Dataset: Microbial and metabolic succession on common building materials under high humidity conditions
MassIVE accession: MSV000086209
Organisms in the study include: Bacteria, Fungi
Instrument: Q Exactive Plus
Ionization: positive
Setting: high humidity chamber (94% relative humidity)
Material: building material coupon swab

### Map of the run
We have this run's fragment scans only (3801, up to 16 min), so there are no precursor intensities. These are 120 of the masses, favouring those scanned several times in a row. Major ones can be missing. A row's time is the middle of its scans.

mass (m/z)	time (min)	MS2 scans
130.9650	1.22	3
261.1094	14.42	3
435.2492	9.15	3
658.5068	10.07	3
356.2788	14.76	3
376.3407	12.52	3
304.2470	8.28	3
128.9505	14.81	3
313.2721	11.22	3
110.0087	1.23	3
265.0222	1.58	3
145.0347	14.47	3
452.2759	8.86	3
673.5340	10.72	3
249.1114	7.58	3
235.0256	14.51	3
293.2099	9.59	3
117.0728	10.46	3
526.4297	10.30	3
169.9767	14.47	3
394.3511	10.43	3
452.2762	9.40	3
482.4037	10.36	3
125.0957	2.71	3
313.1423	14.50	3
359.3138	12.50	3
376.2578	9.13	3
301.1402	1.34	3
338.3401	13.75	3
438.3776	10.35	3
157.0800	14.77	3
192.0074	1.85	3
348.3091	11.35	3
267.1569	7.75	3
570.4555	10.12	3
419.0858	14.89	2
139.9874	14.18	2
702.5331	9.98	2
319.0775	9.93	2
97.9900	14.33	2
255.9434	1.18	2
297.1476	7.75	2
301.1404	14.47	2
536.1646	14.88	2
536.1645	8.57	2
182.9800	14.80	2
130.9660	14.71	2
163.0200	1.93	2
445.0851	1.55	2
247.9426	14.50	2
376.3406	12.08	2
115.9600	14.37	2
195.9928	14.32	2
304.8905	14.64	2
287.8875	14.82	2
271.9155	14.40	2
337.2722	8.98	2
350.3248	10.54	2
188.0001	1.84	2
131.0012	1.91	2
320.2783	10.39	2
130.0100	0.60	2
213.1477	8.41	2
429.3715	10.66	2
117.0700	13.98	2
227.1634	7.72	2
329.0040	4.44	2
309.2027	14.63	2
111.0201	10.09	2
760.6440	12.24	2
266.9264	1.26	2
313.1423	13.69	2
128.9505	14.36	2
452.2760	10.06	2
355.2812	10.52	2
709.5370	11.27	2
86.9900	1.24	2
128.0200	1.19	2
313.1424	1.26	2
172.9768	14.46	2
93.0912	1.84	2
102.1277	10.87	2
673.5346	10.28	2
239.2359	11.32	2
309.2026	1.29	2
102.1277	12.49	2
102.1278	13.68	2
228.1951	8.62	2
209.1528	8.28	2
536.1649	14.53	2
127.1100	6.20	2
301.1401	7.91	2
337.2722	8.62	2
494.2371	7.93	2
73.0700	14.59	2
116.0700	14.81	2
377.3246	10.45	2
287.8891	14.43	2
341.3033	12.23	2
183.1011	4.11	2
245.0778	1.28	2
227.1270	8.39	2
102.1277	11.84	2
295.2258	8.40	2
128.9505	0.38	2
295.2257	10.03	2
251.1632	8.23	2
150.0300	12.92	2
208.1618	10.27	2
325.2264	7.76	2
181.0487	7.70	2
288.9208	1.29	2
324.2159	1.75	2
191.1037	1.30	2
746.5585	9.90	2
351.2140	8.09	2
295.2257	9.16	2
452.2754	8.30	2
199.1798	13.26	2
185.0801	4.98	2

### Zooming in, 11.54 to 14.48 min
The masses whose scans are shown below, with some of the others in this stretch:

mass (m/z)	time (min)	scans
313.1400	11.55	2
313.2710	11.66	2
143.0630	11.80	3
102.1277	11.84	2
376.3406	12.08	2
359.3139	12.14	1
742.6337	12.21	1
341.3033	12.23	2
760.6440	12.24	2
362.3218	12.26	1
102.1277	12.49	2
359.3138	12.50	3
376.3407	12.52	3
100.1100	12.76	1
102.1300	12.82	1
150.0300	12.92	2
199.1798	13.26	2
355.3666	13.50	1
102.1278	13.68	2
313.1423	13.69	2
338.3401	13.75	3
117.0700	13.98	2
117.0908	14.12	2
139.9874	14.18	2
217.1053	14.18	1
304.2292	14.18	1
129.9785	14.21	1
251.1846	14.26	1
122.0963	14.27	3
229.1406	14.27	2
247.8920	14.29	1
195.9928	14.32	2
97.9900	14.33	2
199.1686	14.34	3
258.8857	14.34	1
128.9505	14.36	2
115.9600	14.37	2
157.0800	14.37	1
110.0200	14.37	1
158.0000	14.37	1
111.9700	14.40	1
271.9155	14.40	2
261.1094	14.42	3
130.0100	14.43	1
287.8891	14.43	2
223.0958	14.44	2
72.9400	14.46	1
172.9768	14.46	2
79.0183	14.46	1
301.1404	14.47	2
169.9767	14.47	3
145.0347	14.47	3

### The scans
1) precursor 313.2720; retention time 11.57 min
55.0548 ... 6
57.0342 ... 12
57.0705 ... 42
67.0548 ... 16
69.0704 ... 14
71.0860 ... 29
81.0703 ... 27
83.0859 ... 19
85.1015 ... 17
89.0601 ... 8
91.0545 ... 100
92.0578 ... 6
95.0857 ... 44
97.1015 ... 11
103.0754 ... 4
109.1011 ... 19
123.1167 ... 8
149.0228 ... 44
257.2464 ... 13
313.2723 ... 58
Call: The ion is C19H37O3+. (p = 1.00)

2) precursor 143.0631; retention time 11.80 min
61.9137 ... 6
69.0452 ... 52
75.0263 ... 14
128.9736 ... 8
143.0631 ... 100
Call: Likely formula C6H10N2S ([M+H]+, ion C6H11N2S+). (p = 0.90).
Candidates for C6H10N2S [M+H]+, with the chance of each:
2-pyrazol-1-ylpropane-2-thiol, CC(C)(S)n1cccn1, p=0.08
1-imidazol-1-ylpropane-2-thiol, CC(S)Cn1ccnc1, p=0.05
3-imidazol-1-ylpropane-1-thiol, SCCCn1ccnc1, p=0.05
none of these, p=0.82

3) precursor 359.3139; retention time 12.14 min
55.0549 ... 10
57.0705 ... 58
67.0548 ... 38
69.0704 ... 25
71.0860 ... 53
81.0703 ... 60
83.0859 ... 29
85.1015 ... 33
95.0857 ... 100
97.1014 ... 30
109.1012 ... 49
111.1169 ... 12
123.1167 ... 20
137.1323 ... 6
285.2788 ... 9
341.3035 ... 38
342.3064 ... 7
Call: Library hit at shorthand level: MG 18:0 | C21H42O4 | [M+H]+. Class: monoacylglycerol.

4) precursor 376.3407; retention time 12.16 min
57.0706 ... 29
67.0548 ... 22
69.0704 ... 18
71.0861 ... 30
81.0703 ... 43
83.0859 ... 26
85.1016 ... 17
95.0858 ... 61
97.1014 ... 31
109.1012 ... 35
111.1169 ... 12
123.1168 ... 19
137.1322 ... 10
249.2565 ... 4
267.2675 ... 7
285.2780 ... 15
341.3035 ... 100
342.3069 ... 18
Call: Comes out with scan 3, and the two masses fit one molecule, C21H42O4, as [M+H]+ there and [M+NH4]+ here. Lipid MG 18:0 (C21H42O4, [M+NH4]+), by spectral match. Compound class: monoacylglycerol.

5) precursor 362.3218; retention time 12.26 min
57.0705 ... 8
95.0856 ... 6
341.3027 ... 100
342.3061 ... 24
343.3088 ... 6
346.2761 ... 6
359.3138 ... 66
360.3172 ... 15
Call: Fragments with one fitting formula: 95.0856 C7H11+, 57.0705 C4H9+.

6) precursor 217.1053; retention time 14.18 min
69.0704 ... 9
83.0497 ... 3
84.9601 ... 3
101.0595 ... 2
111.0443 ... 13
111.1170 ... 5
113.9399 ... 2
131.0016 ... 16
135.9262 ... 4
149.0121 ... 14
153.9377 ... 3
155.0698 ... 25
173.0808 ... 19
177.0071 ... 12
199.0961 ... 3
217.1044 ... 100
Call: Mass differences fit H2O to 199.0961. The ion is C9H14N4NaO+.

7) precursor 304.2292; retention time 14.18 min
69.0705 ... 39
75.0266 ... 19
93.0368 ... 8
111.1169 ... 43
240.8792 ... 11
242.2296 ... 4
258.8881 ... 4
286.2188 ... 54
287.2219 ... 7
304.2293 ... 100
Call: Mass differences fit H2O to 286.2188. Fragments with one fitting formula: 111.1169 C8H15+, 69.0705 C5H9+. Ranked ion formulas (unconfirmed): C16H34NO2S+ 0.58. If right, neutral C16H33NO2S, [M+H]+.

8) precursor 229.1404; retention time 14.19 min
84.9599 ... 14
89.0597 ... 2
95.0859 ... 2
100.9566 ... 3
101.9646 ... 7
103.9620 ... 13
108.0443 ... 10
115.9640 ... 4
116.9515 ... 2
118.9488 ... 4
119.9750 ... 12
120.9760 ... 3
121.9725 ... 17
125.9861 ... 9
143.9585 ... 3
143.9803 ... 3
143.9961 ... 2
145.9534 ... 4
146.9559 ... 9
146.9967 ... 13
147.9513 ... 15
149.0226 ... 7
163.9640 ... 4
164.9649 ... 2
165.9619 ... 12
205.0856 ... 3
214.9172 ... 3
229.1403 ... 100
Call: Reads as inorganic or metal-containing ion. (p = 0.80)

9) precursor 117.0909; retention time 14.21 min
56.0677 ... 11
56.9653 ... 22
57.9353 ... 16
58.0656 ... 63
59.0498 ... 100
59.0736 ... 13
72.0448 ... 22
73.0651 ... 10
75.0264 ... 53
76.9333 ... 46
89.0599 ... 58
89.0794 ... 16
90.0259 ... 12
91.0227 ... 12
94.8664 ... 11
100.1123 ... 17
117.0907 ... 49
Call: Mass differences fit C2H4 to 89.0599. Assigned product ions: 89.0599 C4H9O2+, 73.0651 C4H9O+, 59.0498 C3H7O+. The ion is C6H13O2+. Some main peaks are unassigned, so the spectrum may be mixed.

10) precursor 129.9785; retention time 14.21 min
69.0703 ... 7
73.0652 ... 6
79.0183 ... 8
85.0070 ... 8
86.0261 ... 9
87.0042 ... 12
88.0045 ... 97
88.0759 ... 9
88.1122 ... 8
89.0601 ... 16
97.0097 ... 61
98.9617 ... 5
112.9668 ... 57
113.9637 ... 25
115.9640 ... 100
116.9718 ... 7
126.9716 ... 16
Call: Unknown.

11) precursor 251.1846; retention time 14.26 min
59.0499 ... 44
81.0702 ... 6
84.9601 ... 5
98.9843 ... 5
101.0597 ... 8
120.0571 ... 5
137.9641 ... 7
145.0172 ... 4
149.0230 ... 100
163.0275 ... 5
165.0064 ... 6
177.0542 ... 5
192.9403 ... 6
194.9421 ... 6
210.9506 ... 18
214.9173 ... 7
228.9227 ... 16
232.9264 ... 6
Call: Fragments with one fitting formula: 81.0702 C6H9+.

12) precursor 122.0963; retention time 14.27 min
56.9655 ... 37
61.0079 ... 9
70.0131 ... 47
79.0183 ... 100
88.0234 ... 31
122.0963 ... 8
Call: Tentative composition C8H12N+. This spectrum alone may not be enough to confirm it. Some main peaks are unassigned, so the spectrum may be mixed.

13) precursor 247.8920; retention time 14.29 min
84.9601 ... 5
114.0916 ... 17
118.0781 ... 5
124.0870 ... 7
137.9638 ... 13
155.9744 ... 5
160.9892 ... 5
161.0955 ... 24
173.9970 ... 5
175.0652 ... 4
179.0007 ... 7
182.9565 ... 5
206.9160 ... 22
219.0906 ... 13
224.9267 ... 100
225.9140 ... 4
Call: Unknown.

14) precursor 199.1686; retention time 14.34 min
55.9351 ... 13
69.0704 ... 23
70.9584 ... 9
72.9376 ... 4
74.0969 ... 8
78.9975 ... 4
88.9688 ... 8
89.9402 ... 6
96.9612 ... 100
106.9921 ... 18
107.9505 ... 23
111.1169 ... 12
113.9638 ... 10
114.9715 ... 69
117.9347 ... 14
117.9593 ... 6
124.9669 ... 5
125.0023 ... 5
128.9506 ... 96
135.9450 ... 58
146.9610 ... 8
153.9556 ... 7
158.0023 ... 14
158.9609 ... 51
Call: Assigned product ions: 111.1169 C8H15+, 69.0704 C5H9+. Tentative composition C12H23O2+. Some main peaks are unassigned, so the spectrum may be mixed.

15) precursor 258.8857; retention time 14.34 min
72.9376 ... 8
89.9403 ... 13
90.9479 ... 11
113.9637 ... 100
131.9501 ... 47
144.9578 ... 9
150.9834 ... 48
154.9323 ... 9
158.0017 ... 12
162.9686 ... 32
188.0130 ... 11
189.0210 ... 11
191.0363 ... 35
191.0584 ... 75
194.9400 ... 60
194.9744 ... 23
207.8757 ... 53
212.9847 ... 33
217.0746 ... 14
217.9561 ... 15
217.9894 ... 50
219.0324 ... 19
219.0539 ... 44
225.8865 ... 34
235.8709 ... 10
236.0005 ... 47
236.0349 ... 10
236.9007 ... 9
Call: Reads as inorganic or metal-containing ion. (p = 0.80)

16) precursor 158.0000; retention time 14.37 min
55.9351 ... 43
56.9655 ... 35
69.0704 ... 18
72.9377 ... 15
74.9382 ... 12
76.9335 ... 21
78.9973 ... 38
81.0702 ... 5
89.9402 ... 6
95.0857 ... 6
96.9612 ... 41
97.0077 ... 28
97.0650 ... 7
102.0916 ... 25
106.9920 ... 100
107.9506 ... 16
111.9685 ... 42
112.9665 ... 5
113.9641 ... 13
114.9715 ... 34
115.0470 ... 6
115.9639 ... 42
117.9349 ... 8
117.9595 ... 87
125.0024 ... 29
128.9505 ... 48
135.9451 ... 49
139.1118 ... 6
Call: Reads as inorganic or metal-containing ion. A better scan would help confirm this. (p = 0.77)

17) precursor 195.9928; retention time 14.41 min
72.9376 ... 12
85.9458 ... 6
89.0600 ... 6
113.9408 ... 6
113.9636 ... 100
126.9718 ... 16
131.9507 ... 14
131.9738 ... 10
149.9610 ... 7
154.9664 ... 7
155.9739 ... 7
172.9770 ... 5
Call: Reads as inorganic or metal-containing ion. (p = 0.80)

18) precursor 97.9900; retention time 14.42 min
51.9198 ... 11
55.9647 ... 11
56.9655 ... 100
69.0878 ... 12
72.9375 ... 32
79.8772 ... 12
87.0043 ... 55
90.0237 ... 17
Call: Reads as inorganic or metal-containing ion. A better scan would help confirm this. (p = 0.78)

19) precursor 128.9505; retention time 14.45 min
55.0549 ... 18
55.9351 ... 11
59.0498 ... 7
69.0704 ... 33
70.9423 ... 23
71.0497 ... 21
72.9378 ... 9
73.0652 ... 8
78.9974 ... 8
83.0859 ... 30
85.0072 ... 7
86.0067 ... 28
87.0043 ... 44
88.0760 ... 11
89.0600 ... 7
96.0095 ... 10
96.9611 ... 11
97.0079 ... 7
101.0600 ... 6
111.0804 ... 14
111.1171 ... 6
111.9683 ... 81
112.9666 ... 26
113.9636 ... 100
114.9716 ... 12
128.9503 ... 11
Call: No confident match or formula.

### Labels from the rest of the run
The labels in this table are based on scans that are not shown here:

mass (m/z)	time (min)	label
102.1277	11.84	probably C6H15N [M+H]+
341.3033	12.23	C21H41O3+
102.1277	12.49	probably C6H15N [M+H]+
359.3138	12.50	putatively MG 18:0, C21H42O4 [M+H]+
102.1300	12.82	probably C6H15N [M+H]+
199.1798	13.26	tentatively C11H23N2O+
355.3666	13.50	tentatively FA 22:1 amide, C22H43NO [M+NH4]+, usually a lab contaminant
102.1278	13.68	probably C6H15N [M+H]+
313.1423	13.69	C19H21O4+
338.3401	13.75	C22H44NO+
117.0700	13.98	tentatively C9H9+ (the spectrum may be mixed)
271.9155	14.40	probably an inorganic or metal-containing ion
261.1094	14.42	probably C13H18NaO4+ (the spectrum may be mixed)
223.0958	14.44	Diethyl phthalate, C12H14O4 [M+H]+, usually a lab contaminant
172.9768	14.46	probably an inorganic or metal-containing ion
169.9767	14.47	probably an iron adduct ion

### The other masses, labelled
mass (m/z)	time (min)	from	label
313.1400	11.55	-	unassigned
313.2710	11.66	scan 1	C19H37O3+
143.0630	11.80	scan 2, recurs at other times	probably C6H10N2S [M+H]+ (perhaps background, or a peak's tail)
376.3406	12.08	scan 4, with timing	probably [M+NH4]+ of the molecule that gives 359.3139 (putatively MG 18:0)
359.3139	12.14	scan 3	putatively MG 18:0, C21H42O4 [M+H]+
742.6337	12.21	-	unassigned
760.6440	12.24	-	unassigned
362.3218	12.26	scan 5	unassigned
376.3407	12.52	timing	probably [M+NH4]+ of the molecule that gives 359.3138 (putatively MG 18:0)
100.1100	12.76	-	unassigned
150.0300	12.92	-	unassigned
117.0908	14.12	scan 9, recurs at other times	probably C6H13O2+ (the spectrum may be mixed) (perhaps background, or a peak's tail)
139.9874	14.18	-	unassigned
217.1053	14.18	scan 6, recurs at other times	probably C9H14N4NaO+ (perhaps background, or a peak's tail)
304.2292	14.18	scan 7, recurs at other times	unassigned (perhaps background, or a peak's tail)
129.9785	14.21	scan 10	unassigned
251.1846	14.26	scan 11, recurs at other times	unassigned (perhaps background, or a peak's tail)
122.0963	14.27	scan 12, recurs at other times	tentatively C8H12N+ (the spectrum may be mixed) (perhaps background, or a peak's tail)
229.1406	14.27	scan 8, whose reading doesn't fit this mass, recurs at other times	unassigned (perhaps background, or a peak's tail)
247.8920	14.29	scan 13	unassigned
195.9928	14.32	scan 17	probably an inorganic or metal-containing ion
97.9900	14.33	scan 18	probably an inorganic or metal-containing ion
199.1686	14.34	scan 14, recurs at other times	tentatively C12H23O2+ (the spectrum may be mixed) (perhaps background, or a peak's tail)
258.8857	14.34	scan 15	probably an inorganic or metal-containing ion
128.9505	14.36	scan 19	unassigned
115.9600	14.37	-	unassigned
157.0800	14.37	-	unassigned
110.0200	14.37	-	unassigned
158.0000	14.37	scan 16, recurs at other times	probably an inorganic or metal-containing ion (perhaps background, or a peak's tail)
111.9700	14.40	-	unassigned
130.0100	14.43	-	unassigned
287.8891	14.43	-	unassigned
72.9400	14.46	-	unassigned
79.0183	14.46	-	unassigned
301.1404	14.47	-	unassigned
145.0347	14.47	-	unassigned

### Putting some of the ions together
- At 12.14 min, 2 masses probably come from one molecule, putatively MG 18:0 (C21H42O4): 359.3139 [M+H]+ and 376.3406 [M+NH4]+.
- At 12.50 min, 2 masses probably come from one molecule, putatively MG 18:0 (C21H42O4): 359.3138 [M+H]+ and 376.3407 [M+NH4]+.